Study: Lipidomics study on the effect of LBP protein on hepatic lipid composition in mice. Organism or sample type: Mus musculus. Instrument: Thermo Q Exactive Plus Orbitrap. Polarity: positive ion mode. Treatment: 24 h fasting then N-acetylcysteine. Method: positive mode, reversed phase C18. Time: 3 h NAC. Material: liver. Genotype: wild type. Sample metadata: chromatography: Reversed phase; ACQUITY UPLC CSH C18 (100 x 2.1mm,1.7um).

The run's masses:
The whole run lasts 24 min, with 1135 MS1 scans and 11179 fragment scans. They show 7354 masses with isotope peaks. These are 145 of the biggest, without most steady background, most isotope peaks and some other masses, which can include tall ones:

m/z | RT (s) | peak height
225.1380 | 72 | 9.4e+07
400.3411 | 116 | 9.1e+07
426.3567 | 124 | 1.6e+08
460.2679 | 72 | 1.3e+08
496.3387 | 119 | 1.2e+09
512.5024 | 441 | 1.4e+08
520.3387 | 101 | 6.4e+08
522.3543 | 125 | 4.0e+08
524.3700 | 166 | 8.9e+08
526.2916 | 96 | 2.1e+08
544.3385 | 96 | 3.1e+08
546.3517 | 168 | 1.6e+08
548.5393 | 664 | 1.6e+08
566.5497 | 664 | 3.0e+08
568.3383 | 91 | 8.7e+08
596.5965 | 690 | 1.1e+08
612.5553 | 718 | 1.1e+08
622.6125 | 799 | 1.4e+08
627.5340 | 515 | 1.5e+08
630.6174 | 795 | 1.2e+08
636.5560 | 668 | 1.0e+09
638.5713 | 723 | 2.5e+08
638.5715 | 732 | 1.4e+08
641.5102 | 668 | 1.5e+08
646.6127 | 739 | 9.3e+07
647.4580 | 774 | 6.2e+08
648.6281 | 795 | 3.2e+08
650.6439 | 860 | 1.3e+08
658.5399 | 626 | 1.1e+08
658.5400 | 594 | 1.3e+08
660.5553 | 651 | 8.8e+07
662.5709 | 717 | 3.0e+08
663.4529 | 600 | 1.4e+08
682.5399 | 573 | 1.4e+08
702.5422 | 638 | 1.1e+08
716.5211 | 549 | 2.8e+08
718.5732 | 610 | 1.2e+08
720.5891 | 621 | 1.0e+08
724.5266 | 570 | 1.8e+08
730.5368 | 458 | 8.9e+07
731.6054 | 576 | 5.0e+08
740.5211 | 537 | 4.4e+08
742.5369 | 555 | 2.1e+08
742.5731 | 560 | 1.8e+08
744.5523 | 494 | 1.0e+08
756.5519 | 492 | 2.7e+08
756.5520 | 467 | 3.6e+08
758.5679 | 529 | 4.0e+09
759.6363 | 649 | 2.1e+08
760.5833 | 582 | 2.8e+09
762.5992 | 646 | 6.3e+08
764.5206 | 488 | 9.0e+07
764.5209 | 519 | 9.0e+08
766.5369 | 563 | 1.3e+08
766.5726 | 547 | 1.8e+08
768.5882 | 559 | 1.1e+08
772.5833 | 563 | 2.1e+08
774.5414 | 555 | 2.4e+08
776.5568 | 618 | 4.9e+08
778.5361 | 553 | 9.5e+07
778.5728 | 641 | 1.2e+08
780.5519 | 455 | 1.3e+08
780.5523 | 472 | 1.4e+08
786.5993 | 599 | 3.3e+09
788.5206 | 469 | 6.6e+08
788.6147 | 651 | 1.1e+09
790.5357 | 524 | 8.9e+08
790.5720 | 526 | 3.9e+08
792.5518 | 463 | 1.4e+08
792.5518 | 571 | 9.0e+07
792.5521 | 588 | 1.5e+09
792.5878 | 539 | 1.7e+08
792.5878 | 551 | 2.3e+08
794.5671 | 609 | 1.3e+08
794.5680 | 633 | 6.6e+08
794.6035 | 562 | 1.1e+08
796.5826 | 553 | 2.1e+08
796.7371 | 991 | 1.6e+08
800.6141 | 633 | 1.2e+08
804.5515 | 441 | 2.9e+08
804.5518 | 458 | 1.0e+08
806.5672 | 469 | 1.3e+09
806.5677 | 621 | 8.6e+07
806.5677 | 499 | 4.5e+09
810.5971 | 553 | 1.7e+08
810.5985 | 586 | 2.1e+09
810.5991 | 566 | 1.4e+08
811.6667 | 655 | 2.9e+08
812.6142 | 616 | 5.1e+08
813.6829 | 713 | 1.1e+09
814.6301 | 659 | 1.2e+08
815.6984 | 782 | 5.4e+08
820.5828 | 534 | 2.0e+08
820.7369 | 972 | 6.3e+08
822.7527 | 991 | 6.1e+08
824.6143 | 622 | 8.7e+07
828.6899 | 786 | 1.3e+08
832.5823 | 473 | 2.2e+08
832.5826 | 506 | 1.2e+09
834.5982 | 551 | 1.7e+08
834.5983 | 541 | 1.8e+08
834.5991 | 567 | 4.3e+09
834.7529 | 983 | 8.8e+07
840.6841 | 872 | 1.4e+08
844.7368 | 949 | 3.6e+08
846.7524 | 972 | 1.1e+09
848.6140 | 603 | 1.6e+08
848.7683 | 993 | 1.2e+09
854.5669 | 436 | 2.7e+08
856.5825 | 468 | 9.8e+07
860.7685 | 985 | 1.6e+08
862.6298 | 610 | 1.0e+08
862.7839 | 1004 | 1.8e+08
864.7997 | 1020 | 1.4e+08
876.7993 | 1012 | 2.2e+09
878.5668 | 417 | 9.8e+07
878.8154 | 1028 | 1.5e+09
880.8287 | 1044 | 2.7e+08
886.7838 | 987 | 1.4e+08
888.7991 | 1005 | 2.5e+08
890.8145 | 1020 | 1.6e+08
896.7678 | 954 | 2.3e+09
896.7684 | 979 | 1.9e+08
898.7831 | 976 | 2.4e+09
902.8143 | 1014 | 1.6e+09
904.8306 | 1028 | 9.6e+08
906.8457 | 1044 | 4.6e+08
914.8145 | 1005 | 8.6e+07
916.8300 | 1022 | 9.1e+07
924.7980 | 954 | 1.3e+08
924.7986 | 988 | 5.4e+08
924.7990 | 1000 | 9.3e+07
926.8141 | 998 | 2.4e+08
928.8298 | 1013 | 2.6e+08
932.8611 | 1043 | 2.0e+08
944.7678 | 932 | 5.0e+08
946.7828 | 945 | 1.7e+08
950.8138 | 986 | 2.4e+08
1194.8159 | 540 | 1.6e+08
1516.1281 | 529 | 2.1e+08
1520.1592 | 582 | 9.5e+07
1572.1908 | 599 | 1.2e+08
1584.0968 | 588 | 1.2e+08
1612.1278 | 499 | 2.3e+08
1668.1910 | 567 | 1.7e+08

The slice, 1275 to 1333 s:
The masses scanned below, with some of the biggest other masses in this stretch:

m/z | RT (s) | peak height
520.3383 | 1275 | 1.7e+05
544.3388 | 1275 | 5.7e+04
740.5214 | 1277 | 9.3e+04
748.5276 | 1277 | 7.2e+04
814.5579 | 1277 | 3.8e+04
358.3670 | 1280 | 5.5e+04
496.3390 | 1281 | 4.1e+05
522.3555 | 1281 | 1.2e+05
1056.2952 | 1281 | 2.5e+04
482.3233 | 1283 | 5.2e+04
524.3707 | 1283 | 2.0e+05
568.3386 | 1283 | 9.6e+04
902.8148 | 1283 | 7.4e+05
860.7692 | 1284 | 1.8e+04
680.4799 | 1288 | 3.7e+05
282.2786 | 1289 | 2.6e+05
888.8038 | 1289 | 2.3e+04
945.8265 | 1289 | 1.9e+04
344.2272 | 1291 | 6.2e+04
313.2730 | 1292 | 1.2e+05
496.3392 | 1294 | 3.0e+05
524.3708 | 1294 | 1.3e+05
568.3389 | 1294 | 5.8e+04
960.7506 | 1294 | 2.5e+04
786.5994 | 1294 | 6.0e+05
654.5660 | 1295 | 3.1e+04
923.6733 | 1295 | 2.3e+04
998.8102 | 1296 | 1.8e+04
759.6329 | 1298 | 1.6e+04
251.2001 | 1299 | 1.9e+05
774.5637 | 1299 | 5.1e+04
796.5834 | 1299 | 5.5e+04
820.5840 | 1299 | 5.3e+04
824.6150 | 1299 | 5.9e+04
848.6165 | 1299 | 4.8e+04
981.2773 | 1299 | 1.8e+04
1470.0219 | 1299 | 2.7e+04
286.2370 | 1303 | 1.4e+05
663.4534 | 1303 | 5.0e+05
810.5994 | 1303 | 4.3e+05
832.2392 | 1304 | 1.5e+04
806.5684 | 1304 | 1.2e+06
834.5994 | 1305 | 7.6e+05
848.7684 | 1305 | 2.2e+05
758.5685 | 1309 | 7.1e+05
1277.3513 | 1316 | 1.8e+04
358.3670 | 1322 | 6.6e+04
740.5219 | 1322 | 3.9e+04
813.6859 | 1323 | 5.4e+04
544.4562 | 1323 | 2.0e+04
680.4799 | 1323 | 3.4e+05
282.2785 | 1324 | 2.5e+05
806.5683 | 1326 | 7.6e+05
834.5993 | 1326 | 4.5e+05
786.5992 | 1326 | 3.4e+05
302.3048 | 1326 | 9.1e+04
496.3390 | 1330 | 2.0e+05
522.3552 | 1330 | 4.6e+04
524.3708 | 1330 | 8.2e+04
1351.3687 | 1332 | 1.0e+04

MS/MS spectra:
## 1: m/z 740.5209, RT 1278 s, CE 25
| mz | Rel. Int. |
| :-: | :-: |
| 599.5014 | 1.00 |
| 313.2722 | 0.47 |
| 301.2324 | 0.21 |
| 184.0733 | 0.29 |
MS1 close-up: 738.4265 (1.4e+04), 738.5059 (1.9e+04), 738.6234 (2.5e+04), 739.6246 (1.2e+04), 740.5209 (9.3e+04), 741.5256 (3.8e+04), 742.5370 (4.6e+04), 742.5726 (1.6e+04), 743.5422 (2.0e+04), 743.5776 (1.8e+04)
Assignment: Composition C41H75NO8P+; not identified further. This scan alone may not settle the call.

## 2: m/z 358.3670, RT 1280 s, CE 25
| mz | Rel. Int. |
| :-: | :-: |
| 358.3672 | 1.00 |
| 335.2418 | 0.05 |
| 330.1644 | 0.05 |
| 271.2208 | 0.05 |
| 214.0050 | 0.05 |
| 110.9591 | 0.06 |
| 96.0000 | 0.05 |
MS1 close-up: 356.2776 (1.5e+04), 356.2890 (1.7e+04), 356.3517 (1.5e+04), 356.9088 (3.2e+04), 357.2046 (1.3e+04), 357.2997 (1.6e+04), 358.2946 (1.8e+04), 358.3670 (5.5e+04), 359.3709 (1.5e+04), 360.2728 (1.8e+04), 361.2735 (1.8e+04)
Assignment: Ion formula probably C22H48NO2+.

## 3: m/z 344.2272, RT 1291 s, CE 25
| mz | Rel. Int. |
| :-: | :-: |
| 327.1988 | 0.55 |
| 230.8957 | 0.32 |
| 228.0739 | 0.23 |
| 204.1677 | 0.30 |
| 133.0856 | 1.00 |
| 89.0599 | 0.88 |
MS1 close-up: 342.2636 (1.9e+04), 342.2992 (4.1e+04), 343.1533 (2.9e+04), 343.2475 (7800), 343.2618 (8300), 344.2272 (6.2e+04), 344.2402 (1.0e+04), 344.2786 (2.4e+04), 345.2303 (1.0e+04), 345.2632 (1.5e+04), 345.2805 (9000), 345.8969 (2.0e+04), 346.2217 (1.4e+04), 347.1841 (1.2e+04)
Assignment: [M+NH4]+ of C14H30O8; best candidate, uncertain: heptaethylene glycol, OCCOCCOCCOCCOCCOCCOCCO. This spectrum alone may not be enough to confirm it.
Possible structures for C14H30O8 [M+NH4]+ (probability):
heptaethylene glycol, OCCOCCOCCOCCOCCOCCOCCO, p=0.66
something else, p=0.34
Assigned peaks:
m/z 89.0599 C4H9O2+
m/z 133.0856 C6H13O3+

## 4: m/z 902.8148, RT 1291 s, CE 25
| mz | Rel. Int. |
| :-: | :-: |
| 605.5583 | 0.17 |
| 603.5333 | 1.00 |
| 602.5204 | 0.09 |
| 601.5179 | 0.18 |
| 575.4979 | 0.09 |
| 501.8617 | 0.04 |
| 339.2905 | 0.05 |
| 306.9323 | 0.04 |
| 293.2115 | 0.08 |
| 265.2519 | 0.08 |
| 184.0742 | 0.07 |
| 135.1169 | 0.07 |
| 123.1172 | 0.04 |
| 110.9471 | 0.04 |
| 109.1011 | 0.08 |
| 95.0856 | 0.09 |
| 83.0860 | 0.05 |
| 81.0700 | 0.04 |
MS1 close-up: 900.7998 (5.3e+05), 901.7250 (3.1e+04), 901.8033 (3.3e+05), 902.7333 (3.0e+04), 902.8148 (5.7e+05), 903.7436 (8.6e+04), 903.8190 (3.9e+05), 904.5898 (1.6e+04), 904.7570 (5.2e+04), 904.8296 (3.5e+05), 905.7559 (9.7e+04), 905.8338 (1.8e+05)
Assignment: Lipid: TG 54:3 (C57H104O6, [M+NH4]+).
Assigned peaks:
m/z 81.0700 C6H9+
m/z 83.0860 C6H11+
m/z 95.0856 C7H11+
m/z 109.1011 C8H13+
m/z 123.1172 C9H15+
m/z 135.1169 C10H15+
m/z 265.2519 C18H33O+
m/z 293.2115 C18H29O3+
m/z 339.2905 C21H39O3+
m/z 601.5179 C39H69O4+
m/z 603.5333 C39H71O4+

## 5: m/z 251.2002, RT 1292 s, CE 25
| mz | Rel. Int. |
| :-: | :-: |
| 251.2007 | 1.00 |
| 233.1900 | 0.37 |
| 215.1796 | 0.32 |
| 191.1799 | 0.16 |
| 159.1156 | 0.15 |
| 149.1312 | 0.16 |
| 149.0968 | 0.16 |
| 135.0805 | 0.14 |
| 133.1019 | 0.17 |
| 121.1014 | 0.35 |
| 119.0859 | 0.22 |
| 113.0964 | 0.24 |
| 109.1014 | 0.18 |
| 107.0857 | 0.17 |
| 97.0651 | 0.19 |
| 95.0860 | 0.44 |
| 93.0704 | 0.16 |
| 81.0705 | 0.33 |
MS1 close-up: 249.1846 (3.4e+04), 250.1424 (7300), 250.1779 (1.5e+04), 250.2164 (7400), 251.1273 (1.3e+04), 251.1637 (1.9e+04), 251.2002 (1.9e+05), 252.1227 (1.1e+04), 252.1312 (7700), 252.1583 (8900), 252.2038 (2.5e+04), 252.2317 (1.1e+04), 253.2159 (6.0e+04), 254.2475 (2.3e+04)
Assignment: Composition C16H27O2+; not identified further.
Assigned peaks:
m/z 81.0705 C6H9+
m/z 93.0704 C7H9+
m/z 95.0860 C7H11+
m/z 97.0651 C6H9O+
m/z 107.0857 C8H11+
m/z 109.1014 C8H13+
m/z 113.0964 C7H13O+
m/z 119.0859 C9H11+
m/z 121.1014 C9H13+
m/z 133.1019 C10H13+
m/z 135.0805 C9H11O+
m/z 149.0968 C10H13O+
m/z 191.1799 C14H23+ (loss of C2H4O2)
m/z 215.1796 C16H23+ (loss of 2 H2O)
m/z 233.1900 C16H25O+ (loss of H2O)
m/z 251.2007 C16H27O2+ precursor

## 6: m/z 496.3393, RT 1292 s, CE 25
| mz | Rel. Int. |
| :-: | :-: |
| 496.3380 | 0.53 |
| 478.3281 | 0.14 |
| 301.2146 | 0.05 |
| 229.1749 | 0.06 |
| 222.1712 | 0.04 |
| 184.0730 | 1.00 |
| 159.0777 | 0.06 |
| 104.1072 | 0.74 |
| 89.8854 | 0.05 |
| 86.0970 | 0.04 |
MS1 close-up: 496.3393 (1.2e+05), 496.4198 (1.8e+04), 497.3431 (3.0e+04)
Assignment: Fragments are those of a lysophosphatidylcholine. Mass fits LPC 16:0, C24H50NO7P, as [M+H]+.
Assigned peaks:
m/z 86.0970 C5H12N+
m/z 104.1072 C5H14NO+
m/z 184.0730 C5H15NO4P+
m/z 478.3281 C24H49NO6P+ (loss of H2O)
m/z 496.3380 C24H51NO7P+ precursor

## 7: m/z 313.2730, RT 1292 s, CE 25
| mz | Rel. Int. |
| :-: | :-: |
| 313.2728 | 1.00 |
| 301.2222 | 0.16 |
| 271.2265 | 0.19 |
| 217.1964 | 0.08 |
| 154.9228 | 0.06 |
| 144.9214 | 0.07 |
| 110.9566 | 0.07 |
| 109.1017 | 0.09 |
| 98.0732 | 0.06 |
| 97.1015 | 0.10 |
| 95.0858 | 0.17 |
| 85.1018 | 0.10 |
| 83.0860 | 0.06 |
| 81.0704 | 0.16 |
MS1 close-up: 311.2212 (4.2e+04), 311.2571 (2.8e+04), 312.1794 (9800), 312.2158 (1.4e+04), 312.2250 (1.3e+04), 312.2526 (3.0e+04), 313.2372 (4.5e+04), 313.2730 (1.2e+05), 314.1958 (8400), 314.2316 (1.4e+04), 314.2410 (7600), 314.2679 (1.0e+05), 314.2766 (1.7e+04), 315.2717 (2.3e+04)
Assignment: Composition C19H37O3+; not identified further. Likely class: Glycerolipids. May be an in-source fragment.
Assigned peaks:
m/z 81.0704 C6H9+
m/z 83.0860 C6H11+
m/z 85.1018 C6H13+
m/z 95.0858 C7H11+
m/z 97.1015 C7H13+
m/z 109.1017 C8H13+
m/z 217.1964 C16H25+
m/z 271.2265 C16H31O3+ (loss of C3H6)
m/z 313.2728 C19H37O3+ precursor

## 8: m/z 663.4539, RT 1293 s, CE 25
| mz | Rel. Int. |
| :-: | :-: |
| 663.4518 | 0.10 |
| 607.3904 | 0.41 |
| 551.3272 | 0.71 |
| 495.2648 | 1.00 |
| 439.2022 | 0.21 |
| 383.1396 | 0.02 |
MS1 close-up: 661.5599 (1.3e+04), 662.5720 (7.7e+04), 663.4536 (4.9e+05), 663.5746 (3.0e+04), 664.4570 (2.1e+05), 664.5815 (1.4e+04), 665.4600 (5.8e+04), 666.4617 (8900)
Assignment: Neutral formula C42H63O4P ([M+H]+); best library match Tris(2,4-di-tert-butylphenyl)phosphate, SMILES CC(C)(C)c1ccc(OP(=O)(Oc2ccc(C(C)(C)C)cc2C(C)(C)C)Oc2ccc(C(C)(C)C)cc2C(C)(C)C)c(C(C)(C)C)c1. Compound class: Organic phosphoric acids and derivatives.
Assigned peaks:
m/z 439.2022 C26H32O4P+
m/z 495.2648 C30H40O4P+
m/z 551.3272 C34H48O4P+
m/z 607.3904 C38H56O4P+ (loss of C4H8)
m/z 663.4518 C42H64O4P+ precursor

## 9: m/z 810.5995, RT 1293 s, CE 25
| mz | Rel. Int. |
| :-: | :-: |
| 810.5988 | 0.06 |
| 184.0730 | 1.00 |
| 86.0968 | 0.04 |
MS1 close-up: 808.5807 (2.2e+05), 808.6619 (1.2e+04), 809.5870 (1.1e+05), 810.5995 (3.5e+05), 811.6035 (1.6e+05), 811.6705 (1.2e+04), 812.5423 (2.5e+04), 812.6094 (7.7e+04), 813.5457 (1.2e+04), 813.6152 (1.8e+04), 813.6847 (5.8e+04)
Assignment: Lipid: PC 38:4 (C46H84NO8P, [M+H]+).
Assigned peaks:
m/z 86.0968 C5H12N+
m/z 184.0730 C5H15NO4P+
m/z 810.5988 C46H85NO8P+ precursor

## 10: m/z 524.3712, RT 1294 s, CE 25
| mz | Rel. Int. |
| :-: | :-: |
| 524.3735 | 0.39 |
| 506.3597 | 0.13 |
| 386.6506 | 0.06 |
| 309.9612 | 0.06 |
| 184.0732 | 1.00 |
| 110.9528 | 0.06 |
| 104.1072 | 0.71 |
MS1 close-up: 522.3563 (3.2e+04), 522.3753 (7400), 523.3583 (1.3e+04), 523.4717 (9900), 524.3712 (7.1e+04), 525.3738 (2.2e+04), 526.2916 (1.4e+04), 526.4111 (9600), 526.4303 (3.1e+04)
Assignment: Lipid: LPC 18:0 (C26H54NO7P, [M+H]+).
Assigned peaks:
m/z 104.1072 C5H14NO+
m/z 184.0732 C5H15NO4P+
m/z 506.3597 C26H53NO6P+ (loss of H2O)
m/z 524.3735 C26H55NO7P+ precursor

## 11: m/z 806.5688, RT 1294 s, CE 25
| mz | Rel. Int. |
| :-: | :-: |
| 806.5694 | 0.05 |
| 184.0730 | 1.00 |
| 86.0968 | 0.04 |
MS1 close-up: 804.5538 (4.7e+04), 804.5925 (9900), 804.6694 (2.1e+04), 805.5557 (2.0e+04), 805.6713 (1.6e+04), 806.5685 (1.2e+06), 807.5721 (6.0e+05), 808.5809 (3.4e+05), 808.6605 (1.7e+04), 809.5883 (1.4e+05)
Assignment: [M+H]+ of PC 38:6, C46H80NO8P.
Assigned peaks:
m/z 184.0730 C5H15NO4P+
m/z 806.5694 C46H81NO8P+ precursor

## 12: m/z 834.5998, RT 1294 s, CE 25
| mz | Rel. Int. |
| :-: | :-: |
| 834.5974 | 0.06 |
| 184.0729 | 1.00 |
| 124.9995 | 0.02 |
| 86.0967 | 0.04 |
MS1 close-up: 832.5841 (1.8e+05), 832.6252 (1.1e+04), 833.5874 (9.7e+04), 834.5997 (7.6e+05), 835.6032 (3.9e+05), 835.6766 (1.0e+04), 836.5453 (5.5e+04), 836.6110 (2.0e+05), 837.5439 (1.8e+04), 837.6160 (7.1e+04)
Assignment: C48H85NO8P+; most likely C48H84NO8P as [M+H]+. No structure assigned. Likely class: Glycerophospholipids.
Assigned peaks:
m/z 86.0967 C5H12N+
m/z 184.0729 C5H15NO4P+
m/z 834.5974 C48H85NO8P+ precursor

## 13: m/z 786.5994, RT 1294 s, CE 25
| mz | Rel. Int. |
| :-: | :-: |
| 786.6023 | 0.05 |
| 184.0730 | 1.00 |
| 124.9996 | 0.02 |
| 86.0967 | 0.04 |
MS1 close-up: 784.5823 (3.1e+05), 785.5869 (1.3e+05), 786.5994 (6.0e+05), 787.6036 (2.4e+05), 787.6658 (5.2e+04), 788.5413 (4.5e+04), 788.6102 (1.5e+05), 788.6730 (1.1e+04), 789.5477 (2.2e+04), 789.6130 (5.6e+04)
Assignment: Composition C44H85NO8P+; not identified further. Likely class: Glycerophospholipids.
Assigned peaks:
m/z 184.0730 C5H15NO4P+
m/z 786.6023 C44H85NO8P+ precursor

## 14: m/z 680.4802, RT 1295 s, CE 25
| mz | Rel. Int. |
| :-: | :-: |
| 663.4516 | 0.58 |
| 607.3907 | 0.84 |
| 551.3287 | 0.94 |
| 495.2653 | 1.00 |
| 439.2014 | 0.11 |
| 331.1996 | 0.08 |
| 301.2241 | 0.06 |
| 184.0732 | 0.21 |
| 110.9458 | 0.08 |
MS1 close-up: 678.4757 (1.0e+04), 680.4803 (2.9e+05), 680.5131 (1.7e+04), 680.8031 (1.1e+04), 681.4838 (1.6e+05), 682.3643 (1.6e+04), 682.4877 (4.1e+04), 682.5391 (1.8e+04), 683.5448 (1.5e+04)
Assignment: Composition C42H67NO4P+; not identified further. Likely class: Organic phosphoric acids and derivatives.
Assigned peaks:
m/z 184.0732 C5H15NO4P+
m/z 495.2653 C30H40O4P+
m/z 551.3287 C34H48O4P+
m/z 607.3907 C38H56O4P+ (loss of C4H11N)

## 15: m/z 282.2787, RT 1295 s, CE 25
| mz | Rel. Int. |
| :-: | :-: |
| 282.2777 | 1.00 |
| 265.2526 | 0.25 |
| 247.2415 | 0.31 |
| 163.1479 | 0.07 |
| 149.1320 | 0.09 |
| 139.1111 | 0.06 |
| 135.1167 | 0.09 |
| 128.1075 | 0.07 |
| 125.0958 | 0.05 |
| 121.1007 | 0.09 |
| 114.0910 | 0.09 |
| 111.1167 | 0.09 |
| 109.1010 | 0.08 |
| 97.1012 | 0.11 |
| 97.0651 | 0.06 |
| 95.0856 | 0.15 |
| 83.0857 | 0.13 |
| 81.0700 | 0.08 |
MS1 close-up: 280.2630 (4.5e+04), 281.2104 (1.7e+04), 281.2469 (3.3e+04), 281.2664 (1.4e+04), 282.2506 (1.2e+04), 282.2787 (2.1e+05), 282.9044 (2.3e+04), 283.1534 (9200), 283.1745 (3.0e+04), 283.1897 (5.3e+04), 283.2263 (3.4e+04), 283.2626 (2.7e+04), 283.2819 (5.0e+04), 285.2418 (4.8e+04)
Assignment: Level 3: C18H35NO | [M+H]+ | FA 18:1 amide or isomer. Double-bond position and branching are not determined. Class: fatty acid amide.
Assigned peaks:
m/z 81.0700 C6H9+
m/z 83.0857 C6H11+
m/z 95.0856 C7H11+
m/z 97.0651 C6H9O+
m/z 97.1012 C7H13+
m/z 109.1010 C8H13+
m/z 111.1167 C8H15+
m/z 114.0910 C6H12NO+
m/z 121.1007 C9H13+
m/z 125.0958 C8H13O+
m/z 128.1075 C7H14NO+
m/z 135.1167 C10H15+
m/z 139.1111 C9H15O+
m/z 149.1320 C11H17+
m/z 247.2415 C18H31+ (loss of H2O + NH3)
m/z 265.2526 C18H33O+ (loss of NH3)
m/z 282.2777 C18H36NO+ precursor

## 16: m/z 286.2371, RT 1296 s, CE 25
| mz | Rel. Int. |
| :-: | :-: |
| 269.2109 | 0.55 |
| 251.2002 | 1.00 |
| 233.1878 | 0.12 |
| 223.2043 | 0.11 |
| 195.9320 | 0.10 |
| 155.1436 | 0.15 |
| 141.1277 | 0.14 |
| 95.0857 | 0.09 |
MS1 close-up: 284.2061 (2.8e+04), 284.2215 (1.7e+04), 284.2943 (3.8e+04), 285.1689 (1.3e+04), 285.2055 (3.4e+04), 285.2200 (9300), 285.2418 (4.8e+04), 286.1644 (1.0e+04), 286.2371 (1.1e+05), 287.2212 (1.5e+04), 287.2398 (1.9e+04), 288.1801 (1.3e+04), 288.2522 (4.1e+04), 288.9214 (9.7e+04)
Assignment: C16H32NO3+; most likely C16H28O3 as [M+NH4]+. No structure assigned.
Assigned peaks:
m/z 95.0857 C7H11+
m/z 141.1277 C9H17O+
m/z 155.1436 C10H19O+
m/z 251.2002 C16H27O2+ (loss of H2O + NH3)
m/z 269.2109 C16H29O3+ (loss of NH3)

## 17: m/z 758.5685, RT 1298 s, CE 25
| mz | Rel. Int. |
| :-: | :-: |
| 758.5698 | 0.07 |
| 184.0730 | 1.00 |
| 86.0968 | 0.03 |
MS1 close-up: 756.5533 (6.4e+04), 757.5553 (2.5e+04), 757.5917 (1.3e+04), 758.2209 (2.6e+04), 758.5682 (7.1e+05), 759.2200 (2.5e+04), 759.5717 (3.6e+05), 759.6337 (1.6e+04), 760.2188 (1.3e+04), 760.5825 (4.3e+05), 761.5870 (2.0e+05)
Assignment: [M+H]+ of PC 34:2, C42H80NO8P.
Assigned peaks:
m/z 184.0730 C5H15NO4P+
m/z 758.5698 C42H81NO8P+ precursor

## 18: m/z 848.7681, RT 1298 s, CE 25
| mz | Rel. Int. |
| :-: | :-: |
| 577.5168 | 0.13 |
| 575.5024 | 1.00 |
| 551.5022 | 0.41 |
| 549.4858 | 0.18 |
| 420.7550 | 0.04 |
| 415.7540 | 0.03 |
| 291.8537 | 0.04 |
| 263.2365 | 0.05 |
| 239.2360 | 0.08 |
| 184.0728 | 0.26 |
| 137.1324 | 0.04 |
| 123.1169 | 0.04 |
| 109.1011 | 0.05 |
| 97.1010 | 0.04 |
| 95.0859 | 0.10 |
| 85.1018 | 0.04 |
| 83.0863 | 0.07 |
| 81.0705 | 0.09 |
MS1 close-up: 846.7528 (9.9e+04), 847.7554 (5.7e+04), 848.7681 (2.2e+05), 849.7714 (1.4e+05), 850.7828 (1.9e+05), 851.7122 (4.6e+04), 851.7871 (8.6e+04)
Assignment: triacylglycerol; TG 50:2; C53H98O6; [M+NH4]+.
Assigned peaks:
m/z 81.0705 C6H9+
m/z 83.0863 C6H11+
m/z 95.0859 C7H11+
m/z 109.1011 C8H13+
m/z 123.1169 C9H15+
m/z 263.2365 C18H31O+
m/z 551.5022 C35H67O4+
m/z 575.5024 C37H67O4+

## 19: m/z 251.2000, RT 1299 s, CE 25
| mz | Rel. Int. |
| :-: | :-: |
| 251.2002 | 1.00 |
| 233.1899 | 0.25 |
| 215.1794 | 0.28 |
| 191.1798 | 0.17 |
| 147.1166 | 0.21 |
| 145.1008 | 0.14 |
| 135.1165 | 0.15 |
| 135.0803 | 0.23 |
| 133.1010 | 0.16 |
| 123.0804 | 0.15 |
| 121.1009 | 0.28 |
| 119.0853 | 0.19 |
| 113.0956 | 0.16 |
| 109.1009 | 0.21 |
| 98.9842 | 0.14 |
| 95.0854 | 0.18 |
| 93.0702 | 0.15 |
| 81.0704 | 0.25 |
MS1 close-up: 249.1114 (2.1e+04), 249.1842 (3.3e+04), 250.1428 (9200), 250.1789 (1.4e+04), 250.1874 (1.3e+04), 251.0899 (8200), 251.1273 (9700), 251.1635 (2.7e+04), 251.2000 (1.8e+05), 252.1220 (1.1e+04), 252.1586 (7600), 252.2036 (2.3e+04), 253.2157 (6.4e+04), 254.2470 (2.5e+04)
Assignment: Composition C16H27O2+; not identified further.
Assigned peaks:
m/z 81.0704 C6H9+
m/z 93.0702 C7H9+
m/z 95.0854 C7H11+
m/z 109.1009 C8H13+
m/z 113.0956 C7H13O+
m/z 119.0853 C9H11+
m/z 121.1009 C9H13+
m/z 123.0804 C8H11O+
m/z 133.1010 C10H13+
m/z 135.0803 C9H11O+
m/z 135.1165 C10H15+
m/z 147.1166 C11H15+
m/z 191.1798 C14H23+ (loss of C2H4O2)
m/z 215.1794 C16H23+ (loss of 2 H2O)
m/z 233.1899 C16H25O+ (loss of H2O)
m/z 251.2002 C16H27O2+ precursor

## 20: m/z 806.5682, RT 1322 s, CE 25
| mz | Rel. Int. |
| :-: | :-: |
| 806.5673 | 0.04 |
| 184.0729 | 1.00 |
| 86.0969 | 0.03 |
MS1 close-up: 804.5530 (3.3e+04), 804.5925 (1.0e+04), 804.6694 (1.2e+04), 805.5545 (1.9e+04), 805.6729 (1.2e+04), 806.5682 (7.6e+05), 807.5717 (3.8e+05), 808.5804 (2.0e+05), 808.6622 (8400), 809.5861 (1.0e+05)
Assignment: [M+H]+ of PC 38:6, C46H80NO8P.
Assigned peaks:
m/z 184.0729 C5H15NO4P+
m/z 806.5673 C46H81NO8P+ precursor

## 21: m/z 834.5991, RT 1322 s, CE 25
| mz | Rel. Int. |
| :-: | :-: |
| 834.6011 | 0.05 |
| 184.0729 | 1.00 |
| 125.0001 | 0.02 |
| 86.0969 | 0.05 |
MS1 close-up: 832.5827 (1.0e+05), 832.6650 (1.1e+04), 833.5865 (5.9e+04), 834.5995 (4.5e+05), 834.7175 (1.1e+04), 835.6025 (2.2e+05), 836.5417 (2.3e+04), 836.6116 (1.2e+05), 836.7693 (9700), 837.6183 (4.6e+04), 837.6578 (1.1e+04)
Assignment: C48H85NO8P+; most likely C48H84NO8P as [M+H]+. No structure assigned. Likely class: Glycerophospholipids.
Assigned peaks:
m/z 86.0969 C5H12N+
m/z 184.0729 C5H15NO4P+
m/z 834.6011 C48H85NO8P+ precursor

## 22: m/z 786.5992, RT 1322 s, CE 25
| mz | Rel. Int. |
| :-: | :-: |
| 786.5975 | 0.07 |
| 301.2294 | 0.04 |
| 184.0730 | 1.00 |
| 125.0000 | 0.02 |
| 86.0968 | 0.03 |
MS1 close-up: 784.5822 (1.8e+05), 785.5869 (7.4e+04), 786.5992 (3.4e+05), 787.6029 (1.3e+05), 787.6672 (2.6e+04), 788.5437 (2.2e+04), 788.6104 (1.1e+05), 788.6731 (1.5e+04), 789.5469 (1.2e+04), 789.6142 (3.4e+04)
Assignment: phosphatidylcholine; PC 36:2; C44H84NO8P; [M+H]+.
Assigned peaks:
m/z 184.0730 C5H15NO4P+
m/z 786.5975 C44H85NO8P+ precursor

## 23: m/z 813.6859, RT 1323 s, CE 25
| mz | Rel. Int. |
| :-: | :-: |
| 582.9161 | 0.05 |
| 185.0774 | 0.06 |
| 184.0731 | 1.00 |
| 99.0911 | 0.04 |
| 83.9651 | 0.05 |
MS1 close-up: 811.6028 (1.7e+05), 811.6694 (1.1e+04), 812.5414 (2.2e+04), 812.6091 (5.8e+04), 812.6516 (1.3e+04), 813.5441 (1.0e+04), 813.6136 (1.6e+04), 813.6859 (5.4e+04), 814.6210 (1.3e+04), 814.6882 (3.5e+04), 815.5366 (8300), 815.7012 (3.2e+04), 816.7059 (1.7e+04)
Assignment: SM 42:2;O2, C47H93N2O6P, [M+H]+; sphingomyelin by its class-specific fragments. Sum composition; the individual chains are not resolved.
Assigned peaks:
m/z 184.0731 C5H15NO4P+

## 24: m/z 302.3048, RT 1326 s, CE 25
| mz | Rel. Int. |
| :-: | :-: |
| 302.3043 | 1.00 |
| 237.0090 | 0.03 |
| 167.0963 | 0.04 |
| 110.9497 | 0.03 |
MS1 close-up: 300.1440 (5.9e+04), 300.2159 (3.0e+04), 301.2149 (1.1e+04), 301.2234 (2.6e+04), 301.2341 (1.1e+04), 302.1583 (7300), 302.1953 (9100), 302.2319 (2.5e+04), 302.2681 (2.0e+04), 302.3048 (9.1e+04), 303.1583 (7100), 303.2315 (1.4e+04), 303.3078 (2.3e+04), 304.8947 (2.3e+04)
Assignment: Ion formula probably C18H40NO2+.

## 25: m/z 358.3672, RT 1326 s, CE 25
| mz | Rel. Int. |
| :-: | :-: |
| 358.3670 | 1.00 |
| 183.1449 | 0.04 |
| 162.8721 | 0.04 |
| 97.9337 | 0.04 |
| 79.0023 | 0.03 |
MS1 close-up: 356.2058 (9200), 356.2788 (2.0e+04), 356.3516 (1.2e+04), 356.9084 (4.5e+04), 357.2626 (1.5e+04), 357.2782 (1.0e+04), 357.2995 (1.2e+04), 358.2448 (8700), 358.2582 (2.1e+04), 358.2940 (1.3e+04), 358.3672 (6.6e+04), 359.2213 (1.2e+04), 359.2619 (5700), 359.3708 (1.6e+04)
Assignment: Ion formula probably C22H48NO2+.

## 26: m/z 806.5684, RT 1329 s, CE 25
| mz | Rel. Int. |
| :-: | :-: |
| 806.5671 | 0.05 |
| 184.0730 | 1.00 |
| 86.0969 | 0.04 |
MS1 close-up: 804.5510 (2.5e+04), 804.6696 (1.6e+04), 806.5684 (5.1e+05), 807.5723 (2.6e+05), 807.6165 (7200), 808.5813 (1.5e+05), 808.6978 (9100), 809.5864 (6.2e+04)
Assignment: [M+H]+ of PC 38:6, C46H80NO8P.
Assigned peaks:
m/z 184.0730 C5H15NO4P+
m/z 806.5671 C46H81NO8P+ precursor

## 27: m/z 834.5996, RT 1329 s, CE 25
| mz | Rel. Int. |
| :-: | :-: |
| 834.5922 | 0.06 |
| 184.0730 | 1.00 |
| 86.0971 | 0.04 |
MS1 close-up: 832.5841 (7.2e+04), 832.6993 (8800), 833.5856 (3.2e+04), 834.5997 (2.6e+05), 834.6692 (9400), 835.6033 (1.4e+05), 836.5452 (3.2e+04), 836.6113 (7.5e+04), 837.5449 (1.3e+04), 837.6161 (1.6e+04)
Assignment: Fragments are those of a phosphatidylcholine. Mass fits PC 40:6, C48H84NO8P, as [M+H]+. Only the total of carbons and double bonds is known.
Assigned peaks:
m/z 86.0971 C5H12N+
m/z 184.0730 C5H15NO4P+
m/z 834.5922 C48H85NO8P+ precursor

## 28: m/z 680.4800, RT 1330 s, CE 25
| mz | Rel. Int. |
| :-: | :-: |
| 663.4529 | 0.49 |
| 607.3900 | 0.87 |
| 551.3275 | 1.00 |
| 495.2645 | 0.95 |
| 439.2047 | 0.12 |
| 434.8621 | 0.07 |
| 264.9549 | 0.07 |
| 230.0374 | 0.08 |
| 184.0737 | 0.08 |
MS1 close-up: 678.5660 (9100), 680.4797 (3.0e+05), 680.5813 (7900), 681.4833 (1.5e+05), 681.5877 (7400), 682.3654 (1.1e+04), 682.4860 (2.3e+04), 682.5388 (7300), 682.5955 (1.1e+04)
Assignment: [M+NH4]+ of C42H63O4P; probably Tris(2,4-di-tert-butylphenyl)phosphate, CC(C)(C)c1ccc(OP(=O)(Oc2ccc(C(C)(C)C)cc2C(C)(C)C)Oc2ccc(C(C)(C)C)cc2C(C)(C)C)c(C(C)(C)C)c1 or a near isomer. Likely class: Organic phosphoric acids and derivatives.
Possible structures for C42H63O4P [M+NH4]+ (probability):
Tris(2,4-di-tert-butylphenyl)phosphate, CC(C)(C)c1ccc(OP(=O)(Oc2ccc(C(C)(C)C)cc2C(C)(C)C)Oc2ccc(C(C)(C)C)cc2C(C)(C)C)c(C(C)(C)C)c1, p=0.36
tris(3,5-ditert-butylphenyl) phosphate, CC(C)(C)c1cc(OP(=O)(Oc2cc(C(C)(C)C)cc(C(C)(C)C)c2)Oc2cc(C(C)(C)C)cc(C(C)(C)C)c2)cc(C(C)(C)C)c1, p=0.04
something else, p=0.60
Assigned peaks:
m/z 184.0737 C5H15NO4P+
m/z 439.2047 C26H32O4P+
m/z 551.3275 C34H48O4P+
m/z 607.3900 C38H56O4P+ (loss of C4H11N)
m/z 663.4529 C42H64O4P+ (loss of NH3)

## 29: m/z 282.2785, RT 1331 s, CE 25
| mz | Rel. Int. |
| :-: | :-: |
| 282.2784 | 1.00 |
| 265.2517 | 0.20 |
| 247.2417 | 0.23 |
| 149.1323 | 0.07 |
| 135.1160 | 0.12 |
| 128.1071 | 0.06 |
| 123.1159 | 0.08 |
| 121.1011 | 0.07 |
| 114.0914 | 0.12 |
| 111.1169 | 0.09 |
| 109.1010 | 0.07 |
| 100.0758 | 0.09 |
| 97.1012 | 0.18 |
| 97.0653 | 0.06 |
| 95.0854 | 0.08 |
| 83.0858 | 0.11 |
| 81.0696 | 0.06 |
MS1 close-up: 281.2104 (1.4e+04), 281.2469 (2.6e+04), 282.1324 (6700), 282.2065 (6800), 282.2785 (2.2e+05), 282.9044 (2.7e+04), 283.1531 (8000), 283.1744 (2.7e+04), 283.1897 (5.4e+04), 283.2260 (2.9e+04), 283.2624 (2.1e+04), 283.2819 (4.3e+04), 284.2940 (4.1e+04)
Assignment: A weak lead: FA 18:1 amide, C18H35NO, [M+H]+.
Assigned peaks:
m/z 81.0696 C6H9+
m/z 83.0858 C6H11+
m/z 95.0854 C7H11+
m/z 97.0653 C6H9O+
m/z 97.1012 C7H13+
m/z 100.0758 C5H10NO+
m/z 109.1010 C8H13+
m/z 111.1169 C8H15+
m/z 114.0914 C6H12NO+
m/z 121.1011 C9H13+
m/z 128.1071 C7H14NO+
m/z 149.1323 C11H17+
m/z 247.2417 C18H31+ (loss of H2O + NH3)
m/z 282.2784 C18H36NO+ precursor

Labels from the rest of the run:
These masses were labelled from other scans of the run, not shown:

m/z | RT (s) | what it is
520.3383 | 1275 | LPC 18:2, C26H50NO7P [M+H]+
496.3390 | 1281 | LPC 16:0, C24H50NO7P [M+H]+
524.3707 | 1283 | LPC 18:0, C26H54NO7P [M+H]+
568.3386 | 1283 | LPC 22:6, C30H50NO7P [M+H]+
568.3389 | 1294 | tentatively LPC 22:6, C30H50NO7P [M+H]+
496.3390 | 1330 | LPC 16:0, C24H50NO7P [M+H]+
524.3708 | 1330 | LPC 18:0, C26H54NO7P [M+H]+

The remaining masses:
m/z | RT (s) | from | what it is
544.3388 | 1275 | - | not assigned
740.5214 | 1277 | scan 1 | probably C41H75NO8P+
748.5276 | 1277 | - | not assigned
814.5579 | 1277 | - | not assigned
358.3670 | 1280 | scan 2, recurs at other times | tentatively C22H48NO2+ (perhaps background, or a peak's tail)
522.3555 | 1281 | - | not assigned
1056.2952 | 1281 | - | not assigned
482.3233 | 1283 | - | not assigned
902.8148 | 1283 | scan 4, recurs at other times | TG 54:3, C57H104O6 [M+NH4]+ (perhaps background, or a peak's tail)
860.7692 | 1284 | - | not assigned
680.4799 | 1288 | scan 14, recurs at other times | C42H67NO4P+ (perhaps background, or a peak's tail)
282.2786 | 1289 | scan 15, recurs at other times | tentatively FA 18:1 amide or an isomer, C18H35NO [M+H]+, usually a lab contaminant (perhaps background, or a peak's tail)
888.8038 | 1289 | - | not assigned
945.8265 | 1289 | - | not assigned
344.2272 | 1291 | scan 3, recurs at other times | tentatively heptaethylene glycol, C14H30O8 [M+NH4]+, usually a lab contaminant (perhaps background, or a peak's tail)
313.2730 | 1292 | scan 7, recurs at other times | C19H37O3+ (perhaps background, or a peak's tail)
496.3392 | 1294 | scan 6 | LPC 16:0, C24H50NO7P [M+H]+
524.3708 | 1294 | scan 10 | LPC 18:0, C26H54NO7P [M+H]+
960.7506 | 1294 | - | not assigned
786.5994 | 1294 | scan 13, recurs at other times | C44H85NO8P+ (perhaps background, or a peak's tail)
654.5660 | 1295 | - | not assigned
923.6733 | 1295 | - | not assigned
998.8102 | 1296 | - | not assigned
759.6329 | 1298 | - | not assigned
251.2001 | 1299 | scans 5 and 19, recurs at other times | C16H27O2+ (perhaps background, or a peak's tail)
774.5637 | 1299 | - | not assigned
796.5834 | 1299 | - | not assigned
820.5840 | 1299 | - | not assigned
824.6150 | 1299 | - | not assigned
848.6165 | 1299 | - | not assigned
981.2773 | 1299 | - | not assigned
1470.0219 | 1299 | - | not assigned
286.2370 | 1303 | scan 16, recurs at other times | probably C16H28O3 [M+NH4]+ (perhaps background, or a peak's tail)
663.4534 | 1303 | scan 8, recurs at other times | putatively Tris(2,4-di-tert-butylphenyl)phosphate, C42H63O4P [M+H]+, usually a lab contaminant (perhaps background, or a peak's tail)
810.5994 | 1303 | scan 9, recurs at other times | PC 38:4, C46H84NO8P [M+H]+ (perhaps background, or a peak's tail)
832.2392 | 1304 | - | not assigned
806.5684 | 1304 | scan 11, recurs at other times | PC 38:6, C46H80NO8P [M+H]+ (perhaps background, or a peak's tail)
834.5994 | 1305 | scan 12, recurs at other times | probably C48H84NO8P [M+H]+ (perhaps background, or a peak's tail)
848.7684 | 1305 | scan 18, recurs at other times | TG 50:2, C53H98O6 [M+NH4]+ (perhaps background, or a peak's tail)
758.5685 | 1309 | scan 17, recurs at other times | PC 34:2, C42H80NO8P [M+H]+ (perhaps background, or a peak's tail)
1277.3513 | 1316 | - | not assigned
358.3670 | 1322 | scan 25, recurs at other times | tentatively C22H48NO2+ (perhaps background, or a peak's tail)
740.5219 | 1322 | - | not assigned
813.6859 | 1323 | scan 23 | SM 42:2;O2, C47H93N2O6P [M+H]+
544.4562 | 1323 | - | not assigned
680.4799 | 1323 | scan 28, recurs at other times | likely Tris(2,4-di-tert-butylphenyl)phosphate or an isomer, C42H63O4P [M+NH4]+, usually a lab contaminant (perhaps background, or a peak's tail)
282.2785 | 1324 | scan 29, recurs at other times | tentatively FA 18:1 amide, C18H35NO [M+H]+, usually a lab contaminant (perhaps background, or a peak's tail)
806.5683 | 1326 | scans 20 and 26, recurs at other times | PC 38:6, C46H80NO8P [M+H]+ (perhaps background, or a peak's tail)
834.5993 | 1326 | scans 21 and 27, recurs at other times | PC 40:6, C48H84NO8P [M+H]+ (perhaps background, or a peak's tail)
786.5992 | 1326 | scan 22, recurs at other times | PC 36:2, C44H84NO8P [M+H]+ (perhaps background, or a peak's tail)
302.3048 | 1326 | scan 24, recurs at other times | tentatively C18H40NO2+ (perhaps background, or a peak's tail)
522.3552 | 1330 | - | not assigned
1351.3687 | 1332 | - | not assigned